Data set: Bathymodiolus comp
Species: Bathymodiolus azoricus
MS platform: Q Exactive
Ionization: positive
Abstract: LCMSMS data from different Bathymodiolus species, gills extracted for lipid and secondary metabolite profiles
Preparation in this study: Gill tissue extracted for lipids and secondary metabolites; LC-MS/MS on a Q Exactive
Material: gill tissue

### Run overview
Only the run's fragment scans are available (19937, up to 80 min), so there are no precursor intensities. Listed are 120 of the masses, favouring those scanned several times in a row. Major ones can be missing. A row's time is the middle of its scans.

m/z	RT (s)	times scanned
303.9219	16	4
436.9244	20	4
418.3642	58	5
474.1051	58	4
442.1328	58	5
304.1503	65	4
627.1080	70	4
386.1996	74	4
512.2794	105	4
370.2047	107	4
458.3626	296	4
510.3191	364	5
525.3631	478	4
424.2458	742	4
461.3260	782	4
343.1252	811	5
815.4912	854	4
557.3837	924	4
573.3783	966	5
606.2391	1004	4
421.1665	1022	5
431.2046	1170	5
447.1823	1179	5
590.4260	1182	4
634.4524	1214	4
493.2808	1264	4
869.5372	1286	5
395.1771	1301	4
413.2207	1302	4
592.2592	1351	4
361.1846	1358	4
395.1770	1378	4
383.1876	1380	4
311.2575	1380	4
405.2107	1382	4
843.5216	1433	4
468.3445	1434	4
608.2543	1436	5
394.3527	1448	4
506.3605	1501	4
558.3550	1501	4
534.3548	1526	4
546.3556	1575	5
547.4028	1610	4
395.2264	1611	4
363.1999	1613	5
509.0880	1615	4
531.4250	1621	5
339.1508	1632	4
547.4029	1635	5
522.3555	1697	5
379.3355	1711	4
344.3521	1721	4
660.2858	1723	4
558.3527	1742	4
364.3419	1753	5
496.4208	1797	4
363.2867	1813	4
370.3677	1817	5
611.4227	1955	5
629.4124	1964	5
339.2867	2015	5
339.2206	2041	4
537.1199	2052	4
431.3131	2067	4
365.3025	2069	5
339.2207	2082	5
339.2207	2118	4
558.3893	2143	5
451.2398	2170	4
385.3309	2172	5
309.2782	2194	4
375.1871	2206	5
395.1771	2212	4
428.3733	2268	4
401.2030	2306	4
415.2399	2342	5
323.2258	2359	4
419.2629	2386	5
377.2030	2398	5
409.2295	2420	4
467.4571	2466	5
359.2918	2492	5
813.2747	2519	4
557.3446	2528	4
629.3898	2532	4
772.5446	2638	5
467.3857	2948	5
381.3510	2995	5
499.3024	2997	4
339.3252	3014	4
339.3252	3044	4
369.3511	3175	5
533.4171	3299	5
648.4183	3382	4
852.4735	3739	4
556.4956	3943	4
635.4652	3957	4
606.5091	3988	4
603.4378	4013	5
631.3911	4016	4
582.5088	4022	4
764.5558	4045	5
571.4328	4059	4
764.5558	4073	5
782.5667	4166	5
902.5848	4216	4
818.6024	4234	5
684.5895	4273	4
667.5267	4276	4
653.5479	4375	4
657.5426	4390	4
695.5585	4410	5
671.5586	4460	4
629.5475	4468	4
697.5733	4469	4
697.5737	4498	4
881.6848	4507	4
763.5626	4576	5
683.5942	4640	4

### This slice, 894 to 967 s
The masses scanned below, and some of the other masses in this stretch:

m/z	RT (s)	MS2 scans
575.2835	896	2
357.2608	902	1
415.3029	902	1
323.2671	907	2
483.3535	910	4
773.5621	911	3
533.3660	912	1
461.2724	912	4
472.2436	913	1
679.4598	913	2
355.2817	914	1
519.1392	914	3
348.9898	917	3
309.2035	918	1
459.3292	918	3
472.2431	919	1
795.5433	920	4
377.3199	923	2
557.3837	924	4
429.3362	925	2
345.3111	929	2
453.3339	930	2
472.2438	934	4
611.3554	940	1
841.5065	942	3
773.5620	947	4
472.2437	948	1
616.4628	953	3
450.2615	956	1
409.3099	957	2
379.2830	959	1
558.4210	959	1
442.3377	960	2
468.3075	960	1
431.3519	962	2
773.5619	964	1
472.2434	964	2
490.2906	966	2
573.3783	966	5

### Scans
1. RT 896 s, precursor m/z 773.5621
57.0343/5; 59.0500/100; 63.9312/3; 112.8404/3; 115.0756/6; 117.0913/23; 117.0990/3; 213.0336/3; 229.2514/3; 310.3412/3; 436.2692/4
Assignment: [M+H]+ of C39H80O14, probably CC(O)COC(C)COC(C)COC(C)COC(C)COC(C)COC(C)COC(C)COC(C)COC(C)COC(C)COC(C)COC(C)CO. Estimated probability 0.76. Class: Organooxygen compounds.
Peaks:
- 117.0913 = C6H13O2+
- 115.0756 = C6H11O2+
- 59.0500 = C3H7O+
- 57.0343 = C3H5O+
Ranked candidates for C39H80O14 [M+H]+:
- 0.76 CC(O)COC(C)COC(C)COC(C)COC(C)COC(C)COC(C)COC(C)COC(C)COC(C)COC(C)COC(C)COC(C)CO
- 0.24 none of these

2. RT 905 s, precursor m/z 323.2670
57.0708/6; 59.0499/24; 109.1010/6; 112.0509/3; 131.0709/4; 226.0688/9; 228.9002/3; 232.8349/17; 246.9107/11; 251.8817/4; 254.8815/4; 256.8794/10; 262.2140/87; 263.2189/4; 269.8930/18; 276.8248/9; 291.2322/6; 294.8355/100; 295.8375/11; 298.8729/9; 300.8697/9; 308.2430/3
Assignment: Low-mass fragments fit 109.1010 C8H13+, 59.0499 C3H7O+.

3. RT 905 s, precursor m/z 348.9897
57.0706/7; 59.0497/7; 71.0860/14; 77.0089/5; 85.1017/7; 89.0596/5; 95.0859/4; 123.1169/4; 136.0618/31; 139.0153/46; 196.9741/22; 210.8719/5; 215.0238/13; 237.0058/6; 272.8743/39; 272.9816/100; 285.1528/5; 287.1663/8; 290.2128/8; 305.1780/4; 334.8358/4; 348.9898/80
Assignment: Composition C9H18Cl3NaO4P+; not identified further.

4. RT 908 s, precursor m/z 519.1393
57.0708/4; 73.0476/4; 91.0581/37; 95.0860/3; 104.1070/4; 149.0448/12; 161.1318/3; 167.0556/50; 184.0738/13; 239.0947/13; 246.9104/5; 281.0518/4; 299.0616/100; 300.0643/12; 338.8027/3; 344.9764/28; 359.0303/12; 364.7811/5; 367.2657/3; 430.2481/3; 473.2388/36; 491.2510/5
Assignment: Reads as siloxane background ion. Estimated probability 0.95.

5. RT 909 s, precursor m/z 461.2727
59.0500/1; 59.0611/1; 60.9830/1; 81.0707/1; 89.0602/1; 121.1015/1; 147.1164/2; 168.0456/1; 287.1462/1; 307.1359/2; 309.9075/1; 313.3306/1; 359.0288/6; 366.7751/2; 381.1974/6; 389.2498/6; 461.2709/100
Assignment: Reads as siloxane background ion. This scan alone may not settle the call. Estimated probability 0.93.

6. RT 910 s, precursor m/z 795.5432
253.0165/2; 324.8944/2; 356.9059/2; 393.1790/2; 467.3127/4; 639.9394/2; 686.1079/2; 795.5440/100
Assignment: Ion formula probably C39H80NaO14+. Another ion of the same compound would help confirm this.

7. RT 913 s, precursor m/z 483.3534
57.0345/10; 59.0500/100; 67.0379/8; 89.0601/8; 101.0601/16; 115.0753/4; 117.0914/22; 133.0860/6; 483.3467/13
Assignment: Tentatively PPG (8), CC(O)COC(C)COC(C)COC(C)COC(C)COC(C)COC(C)COC(C)CO (C24H50O9, [M+H]+). Estimated probability 0.57. Class: Organooxygen compounds.
Peaks:
- 133.0860 = C6H13O3+
- 117.0914 = C6H13O2+
- 101.0601 = C5H9O2+
- 89.0601 = C4H9O2+
- 59.0500 = C3H7O+
- 57.0345 = C3H5O+
Ranked candidates for C24H50O9 [M+H]+:
- 0.57 PPG (8), CC(O)COC(C)COC(C)COC(C)COC(C)COC(C)COC(C)COC(C)CO
- 0.43 none of these

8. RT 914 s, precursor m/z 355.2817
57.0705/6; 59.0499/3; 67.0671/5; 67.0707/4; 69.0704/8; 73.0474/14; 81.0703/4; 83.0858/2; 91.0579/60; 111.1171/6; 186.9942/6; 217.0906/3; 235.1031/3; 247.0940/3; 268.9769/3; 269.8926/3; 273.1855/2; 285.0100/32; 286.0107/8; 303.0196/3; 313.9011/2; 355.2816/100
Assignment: Low-mass fragments fit 111.1171 C8H15+, 81.0703 C6H9+, 69.0704 C5H9+, 59.0499 C3H7O+, 57.0705 C4H9+.

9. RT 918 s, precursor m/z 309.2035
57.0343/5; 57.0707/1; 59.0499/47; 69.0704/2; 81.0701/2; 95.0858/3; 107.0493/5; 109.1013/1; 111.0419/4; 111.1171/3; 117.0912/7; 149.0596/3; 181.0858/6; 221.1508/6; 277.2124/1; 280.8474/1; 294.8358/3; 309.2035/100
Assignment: Tentatively 2,2,4-Trimethyl-1,3-pentadienol diisobutyrate, CC(C)C(=O)OCC(C)(C)C(OC(=O)C(C)C)C(C)C (C16H30O4, [M+Na]+). Estimated probability 0.52.
Peaks:
- 309.2035 = precursor
- 221.1508 = C12H22NaO2+ (loss of C4H8O2)
- 117.0912 = C6H13O2+ (loss of C10H17NaO2)
- 111.1171 = C8H15+ (loss of C8H15NaO4)
- 111.0419 = C4H8NaO2+ (loss of C12H22O2)
- 107.0493 = C7H7O+
- 95.0858 = C7H11+
- 81.0701 = C6H9+
- 69.0704 = C5H9+
- 59.0499 = C3H7O+
- 57.0343 = C3H5O+
Ranked candidates for C16H30O4 [M+Na]+:
- 0.52 2,2,4-Trimethyl-1,3-pentadienol diisobutyrate, CC(C)C(=O)OCC(C)(C)C(OC(=O)C(C)C)C(C)C
- 0.48 none of these

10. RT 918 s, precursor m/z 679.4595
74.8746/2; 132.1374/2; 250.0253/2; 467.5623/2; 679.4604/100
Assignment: Composition C33H68NaO12+; not identified further. Another ion of the same compound would help confirm this.

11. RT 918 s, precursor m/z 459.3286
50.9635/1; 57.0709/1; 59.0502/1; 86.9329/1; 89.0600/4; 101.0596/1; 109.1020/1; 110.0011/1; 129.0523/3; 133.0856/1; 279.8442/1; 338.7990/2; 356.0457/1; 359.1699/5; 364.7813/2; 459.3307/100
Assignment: Ion formula probably C23H48NaO7+.

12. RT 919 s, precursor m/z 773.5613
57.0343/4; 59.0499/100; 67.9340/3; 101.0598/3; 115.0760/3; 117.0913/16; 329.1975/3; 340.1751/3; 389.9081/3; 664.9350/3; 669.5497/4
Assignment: [M+H]+ of C39H80O14, probably CC(O)COC(C)COC(C)COC(C)COC(C)COC(C)COC(C)COC(C)COC(C)COC(C)COC(C)COC(C)COC(C)CO. Estimated probability 0.77. Class: Organooxygen compounds.
Peaks:
- 117.0913 = C6H13O2+
- 59.0499 = C3H7O+
- 57.0343 = C3H5O+
Ranked candidates for C39H80O14 [M+H]+:
- 0.77 CC(O)COC(C)COC(C)COC(C)COC(C)COC(C)COC(C)COC(C)COC(C)COC(C)COC(C)COC(C)COC(C)CO
- 0.23 none of these

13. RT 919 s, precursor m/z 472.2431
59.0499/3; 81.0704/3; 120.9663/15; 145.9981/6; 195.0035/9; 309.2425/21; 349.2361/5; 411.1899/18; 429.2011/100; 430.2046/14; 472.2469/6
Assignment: Tentatively the lipid LPE 16:2 (C21H40NO7P, [M+Na]+). Estimated probability 0.57.
Peaks:
- 472.2469 = precursor
- 429.2011 = C19H35NaO7P+ (loss of C2H5N)
- 349.2361 = C19H34NaO4+ (loss of C2H6NO3P)
- 309.2425 = C19H33O3+ (loss of C2H7NNaO4P)
- 195.0035 = C3H9NaO6P+
- 145.9981 = C2H6NNaO3P+

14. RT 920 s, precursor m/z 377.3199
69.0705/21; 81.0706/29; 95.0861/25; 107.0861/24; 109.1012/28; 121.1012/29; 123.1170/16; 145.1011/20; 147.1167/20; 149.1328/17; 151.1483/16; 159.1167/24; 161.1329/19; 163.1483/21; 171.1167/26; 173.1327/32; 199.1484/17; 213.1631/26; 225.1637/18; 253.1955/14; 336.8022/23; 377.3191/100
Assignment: Ion formula probably C28H41+. Estimated probability 0.68.
Peaks:
- 377.3191 = precursor
- 253.1955 = C19H25+ (loss of C9H16)
- 225.1637 = C17H21+ (loss of C11H20)
- 199.1484 = C15H19+ (loss of C13H22)
- 173.1327 = C13H17+
- 171.1167 = C13H15+
- 163.1483 = C12H19+
- 161.1329 = C12H17+
- 159.1167 = C12H15+
- 151.1483 = C11H19+
- 149.1328 = C11H17+
- 147.1167 = C11H15+
- 145.1011 = C11H13+
- 123.1170 = C9H15+
- 121.1012 = C9H13+
- 109.1012 = C8H13+
- 107.0861 = C8H11+
- 95.0861 = C7H11+
- 81.0706 = C6H9+
- 69.0705 = C5H9+
Ranked candidates:
- 0.09 25-hydroxyvitamin D2, C=C1CCC(O)CC1=CC=C1CCCC2(C)C1CCC2C(C)C=CC(C)C(C)(C)O as [M+H-2H2O]+
- 0.05 Cc1cccc2c1CCC1(C)C2CC=C2C3CC(C)(C)CCC3(C)CCC21C as [M+H]+
- 0.04 C#CC(C=CCC(C)C)C1CCC2C(=CC=C3CCCCC3=C)CCCC21C as [M+H]+
- 0.82 none of these

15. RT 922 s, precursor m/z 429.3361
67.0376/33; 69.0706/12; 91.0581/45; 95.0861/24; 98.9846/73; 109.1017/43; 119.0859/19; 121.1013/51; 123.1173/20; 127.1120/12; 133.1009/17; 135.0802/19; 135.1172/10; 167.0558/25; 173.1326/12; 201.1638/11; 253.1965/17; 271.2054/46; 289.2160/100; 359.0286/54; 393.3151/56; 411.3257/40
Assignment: Low-mass fragments fit 173.1326 C13H17+, 135.1172 C10H15+, 127.1120 C8H15O+, 123.1173 C9H15+, 121.1013 C9H13+, 119.0859 C9H11+, 109.1017 C8H13+, 95.0861 C7H11+, 69.0706 C5H9+.

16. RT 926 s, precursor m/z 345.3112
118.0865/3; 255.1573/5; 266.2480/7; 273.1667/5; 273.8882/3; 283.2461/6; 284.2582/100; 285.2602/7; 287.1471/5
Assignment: Tentative formulas, best first: C19H41N2O3+ 0.44.

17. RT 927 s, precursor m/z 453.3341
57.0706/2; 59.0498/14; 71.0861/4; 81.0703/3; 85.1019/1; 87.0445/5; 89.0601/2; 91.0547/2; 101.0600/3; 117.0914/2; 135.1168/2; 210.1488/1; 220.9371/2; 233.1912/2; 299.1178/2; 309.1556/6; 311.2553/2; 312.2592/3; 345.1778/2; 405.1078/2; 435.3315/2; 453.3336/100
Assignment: Low-mass fragments fit 135.1168 C10H15+, 117.0914 C6H13O2+, 101.0600 C5H9O2+, 91.0547 C7H7+, 89.0601 C4H9O2+, 87.0445 C4H7O2+, 85.1019 C6H13+, 81.0703 C6H9+, 71.0861 C5H11+, 59.0498 C3H7O+, 57.0706 C4H9+. Often a marker: 89.0601 (polyethylene glycol unit); isomers are possible.

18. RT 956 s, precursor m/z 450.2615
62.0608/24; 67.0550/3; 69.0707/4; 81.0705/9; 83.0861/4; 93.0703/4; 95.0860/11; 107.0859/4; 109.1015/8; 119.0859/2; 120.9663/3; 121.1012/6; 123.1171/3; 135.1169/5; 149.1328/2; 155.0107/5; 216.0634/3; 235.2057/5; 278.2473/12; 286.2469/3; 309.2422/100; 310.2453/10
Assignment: Level 3: LPE 16:2 | C21H40NO7P | [M+H]+.
Peaks:
- 309.2422 = C19H33O3+ (loss of C2H8NO4P)
- 235.2057 = C16H27O+
- 155.0107 = C3H8O5P+
- 135.1169 = C10H15+
- 121.1012 = C9H13+
- 109.1015 = C8H13+
- 95.0860 = C7H11+
- 81.0705 = C6H9+
- 62.0608 = C2H8NO+

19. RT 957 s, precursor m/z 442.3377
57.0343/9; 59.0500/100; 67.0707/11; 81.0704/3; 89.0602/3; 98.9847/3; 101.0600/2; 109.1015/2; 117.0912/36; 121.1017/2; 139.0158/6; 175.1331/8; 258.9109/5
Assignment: PPG (7), CC(O)COC(C)COC(C)COC(C)COC(C)COC(C)COC(C)CO or a close isomer (C21H44O8, [M+NH4]+). Estimated probability 0.91.
Peaks:
- 175.1331 = C9H19O3+
- 117.0912 = C6H13O2+
- 59.0500 = C3H7O+
- 57.0343 = C3H5O+
Ranked candidates for C21H44O8 [M+NH4]+:
- 0.33 PPG (7), CC(O)COC(C)COC(C)COC(C)COC(C)COC(C)COC(C)CO
- 0.06 CC(O)COCC(C)OCC(C)OCC(C)OCC(C)OCC(C)OCC(C)O
- 0.61 none of these

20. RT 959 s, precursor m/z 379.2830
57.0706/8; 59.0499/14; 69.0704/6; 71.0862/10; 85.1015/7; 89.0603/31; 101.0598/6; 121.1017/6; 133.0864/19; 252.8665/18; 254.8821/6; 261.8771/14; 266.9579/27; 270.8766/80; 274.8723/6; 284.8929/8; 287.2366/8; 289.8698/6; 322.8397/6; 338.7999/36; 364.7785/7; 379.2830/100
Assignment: Low-mass fragments fit 133.0864 C6H13O3+, 121.1017 C9H13+, 101.0598 C5H9O2+, 89.0603 C4H9O2+, 85.1015 C6H13+, 71.0862 C5H11+, 69.0704 C5H9+, 59.0499 C3H7O+, 57.0706 C4H9+. Often a marker: 133.0864 (polyethylene glycol unit), 89.0603 (polyethylene glycol unit); isomers are possible.

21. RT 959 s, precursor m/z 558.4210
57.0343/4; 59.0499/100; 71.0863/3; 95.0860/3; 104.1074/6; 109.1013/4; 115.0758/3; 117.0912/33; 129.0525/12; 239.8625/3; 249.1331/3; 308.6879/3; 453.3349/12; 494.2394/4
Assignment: PPG (9), CC(O)COC(C)COC(C)COC(C)COC(C)COC(C)COC(C)COC(C)COC(C)CO or a close isomer (C27H56O10, [M+NH4]+). Estimated probability 0.90. Class: Organooxygen compounds.
Peaks:
- 117.0912 = C6H13O2+
- 59.0499 = C3H7O+
- 57.0343 = C3H5O+
Ranked candidates for C27H56O10 [M+NH4]+:
- 0.47 PPG (9), CC(O)COC(C)COC(C)COC(C)COC(C)COC(C)COC(C)COC(C)COC(C)CO
- 0.53 none of these

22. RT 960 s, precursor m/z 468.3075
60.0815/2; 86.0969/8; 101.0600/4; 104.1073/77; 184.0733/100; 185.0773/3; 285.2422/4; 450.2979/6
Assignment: Lipid: LPC 14:0 (C22H46NO7P, [M+H]+).
Peaks:
- 450.2979 = C22H45NO6P+ (loss of H2O)
- 285.2422 = C17H33O3+ (loss of C5H14NO4P)
- 184.0733 = C5H15NO4P+
- 104.1073 = C5H14NO+
- 86.0969 = C5H12N+

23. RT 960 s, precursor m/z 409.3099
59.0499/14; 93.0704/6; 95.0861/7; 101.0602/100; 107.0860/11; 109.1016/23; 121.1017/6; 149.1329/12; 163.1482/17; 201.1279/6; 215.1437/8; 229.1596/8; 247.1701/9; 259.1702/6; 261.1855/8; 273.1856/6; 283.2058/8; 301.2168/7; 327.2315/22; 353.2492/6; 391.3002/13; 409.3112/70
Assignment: Ion formula probably C28H41O2+. Estimated probability 0.81.
Peaks:
- 409.3112 = precursor
- 391.3002 = C28H39O+ (loss of H2O)
- 353.2492 = C24H33O2+ (loss of C4H8)
- 327.2315 = C22H31O2+ (loss of C6H10)
- 301.2168 = C20H29O2+ (loss of C8H12)
- 283.2058 = C20H27O+ (loss of C8H14O)
- 273.1856 = C18H25O2+ (loss of C10H16)
- 261.1855 = C17H25O2+ (loss of C11H16)
- 259.1702 = C17H23O2+ (loss of C11H18)
- 247.1701 = C16H23O2+ (loss of C12H18)
- 229.1596 = C16H21O+ (loss of C12H20O)
- 215.1437 = C15H19O+ (loss of C13H22O)
- 201.1279 = C14H17O+
- 163.1482 = C12H19+
- 149.1329 = C11H17+
- 121.1017 = C9H13+
- 109.1016 = C8H13+
- 107.0860 = C8H11+
- 101.0602 = C5H9O2+
- 95.0861 = C7H11+
- 93.0704 = C7H9+
- 59.0499 = C3H7O+

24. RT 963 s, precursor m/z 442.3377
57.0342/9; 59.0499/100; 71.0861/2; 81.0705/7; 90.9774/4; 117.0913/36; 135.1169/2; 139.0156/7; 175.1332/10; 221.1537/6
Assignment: PPG (7), CC(O)COC(C)COC(C)COC(C)COC(C)COC(C)COC(C)CO or a close isomer (C21H44O8, [M+NH4]+). Estimated probability 0.92. Class: Organooxygen compounds.
Peaks:
- 221.1537 = C14H21O2+
- 175.1332 = C9H19O3+
- 117.0913 = C6H13O2+
- 81.0705 = C6H9+
- 59.0499 = C3H7O+
- 57.0342 = C3H5O+
Ranked candidates for C21H44O8 [M+NH4]+:
- 0.33 PPG (7), CC(O)COC(C)COC(C)COC(C)COC(C)COC(C)COC(C)CO
- 0.06 CC(O)COCC(C)OCC(C)OCC(C)OCC(C)OCC(C)OCC(C)O
- 0.61 none of these

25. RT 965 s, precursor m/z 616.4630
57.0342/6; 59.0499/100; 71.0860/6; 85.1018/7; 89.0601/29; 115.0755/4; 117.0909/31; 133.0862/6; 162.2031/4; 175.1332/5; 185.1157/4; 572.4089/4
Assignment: PPG (10), CC(O)COC(C)COC(C)COC(C)COC(C)COC(C)COC(C)COC(C)COC(C)COC(C)CO or a close isomer (C30H62O11, [M+NH4]+). Estimated probability 0.96.
Peaks:
- 175.1332 = C9H19O3+
- 133.0862 = C6H13O3+
- 117.0909 = C6H13O2+
- 115.0755 = C6H11O2+
- 89.0601 = C4H9O2+
- 85.1018 = C6H13+
- 71.0860 = C5H11+
- 59.0499 = C3H7O+
- 57.0342 = C3H5O+
Ranked candidates for C30H62O11 [M+NH4]+:
- 0.34 PPG (10), CC(O)COC(C)COC(C)COC(C)COC(C)COC(C)COC(C)COC(C)COC(C)COC(C)CO
- 0.66 none of these

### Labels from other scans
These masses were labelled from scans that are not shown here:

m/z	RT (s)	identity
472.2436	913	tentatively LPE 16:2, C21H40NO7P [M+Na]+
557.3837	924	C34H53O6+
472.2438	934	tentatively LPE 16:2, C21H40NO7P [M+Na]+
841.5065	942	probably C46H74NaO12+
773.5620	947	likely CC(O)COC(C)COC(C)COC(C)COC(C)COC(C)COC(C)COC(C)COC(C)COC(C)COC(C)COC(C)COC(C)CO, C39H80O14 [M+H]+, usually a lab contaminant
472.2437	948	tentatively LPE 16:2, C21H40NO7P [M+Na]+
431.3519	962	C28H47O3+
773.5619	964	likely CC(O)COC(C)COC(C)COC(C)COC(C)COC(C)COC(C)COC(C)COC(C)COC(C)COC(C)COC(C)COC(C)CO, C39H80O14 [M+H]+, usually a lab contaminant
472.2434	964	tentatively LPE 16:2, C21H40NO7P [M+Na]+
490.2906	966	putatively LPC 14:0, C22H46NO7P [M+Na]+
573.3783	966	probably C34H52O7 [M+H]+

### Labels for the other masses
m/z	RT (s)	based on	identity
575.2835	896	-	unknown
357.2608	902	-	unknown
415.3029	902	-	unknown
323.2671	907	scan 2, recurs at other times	unknown (perhaps background, or a peak's tail)
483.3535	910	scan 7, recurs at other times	tentatively PPG (8), C24H50O9 [M+H]+, usually a lab contaminant (perhaps background, or a peak's tail)
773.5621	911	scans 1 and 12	likely CC(O)COC(C)COC(C)COC(C)COC(C)COC(C)COC(C)COC(C)COC(C)COC(C)COC(C)COC(C)COC(C)CO, C39H80O14 [M+H]+, usually a lab contaminant
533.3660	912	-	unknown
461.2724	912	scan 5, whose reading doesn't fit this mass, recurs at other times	unknown (perhaps background, or a peak's tail)
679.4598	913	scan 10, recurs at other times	probably C33H68NaO12+ (perhaps background, or a peak's tail)
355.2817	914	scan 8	unknown
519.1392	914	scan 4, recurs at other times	probably a siloxane background ion (perhaps background, or a peak's tail)
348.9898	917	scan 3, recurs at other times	probably C9H18Cl3NaO4P+ (perhaps background, or a peak's tail)
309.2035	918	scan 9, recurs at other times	tentatively 2,2,4-Trimethyl-1,3-pentadienol diisobutyrate, C16H30O4 [M+Na]+, usually a lab contaminant (perhaps background, or a peak's tail)
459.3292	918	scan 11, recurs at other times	tentatively C23H48NaO7+ (perhaps background, or a peak's tail)
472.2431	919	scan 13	tentatively LPE 16:2, C21H40NO7P [M+Na]+
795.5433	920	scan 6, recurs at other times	tentatively C39H80NaO14+ (perhaps background, or a peak's tail)
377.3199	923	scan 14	tentatively C28H41+
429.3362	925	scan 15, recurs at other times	unknown (perhaps background, or a peak's tail)
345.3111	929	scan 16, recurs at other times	unknown (perhaps background, or a peak's tail)
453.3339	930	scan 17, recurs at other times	unknown (perhaps background, or a peak's tail)
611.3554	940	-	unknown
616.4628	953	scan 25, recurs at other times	PPG (10) or an isomer, C30H62O11 [M+NH4]+, usually a lab contaminant (perhaps background, or a peak's tail)
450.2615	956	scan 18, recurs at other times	LPE 16:2, C21H40NO7P [M+H]+ (perhaps background, or a peak's tail)
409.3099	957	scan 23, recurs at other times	tentatively C28H41O2+ (perhaps background, or a peak's tail)
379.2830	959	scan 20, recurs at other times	unknown (perhaps background, or a peak's tail)
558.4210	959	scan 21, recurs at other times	PPG (9) or an isomer, C27H56O10 [M+NH4]+, usually a lab contaminant (perhaps background, or a peak's tail)
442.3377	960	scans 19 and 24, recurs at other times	PPG (7) or an isomer, C21H44O8 [M+NH4]+, usually a lab contaminant (perhaps background, or a peak's tail)
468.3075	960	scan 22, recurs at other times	LPC 14:0, C22H46NO7P [M+H]+ (perhaps background, or a peak's tail)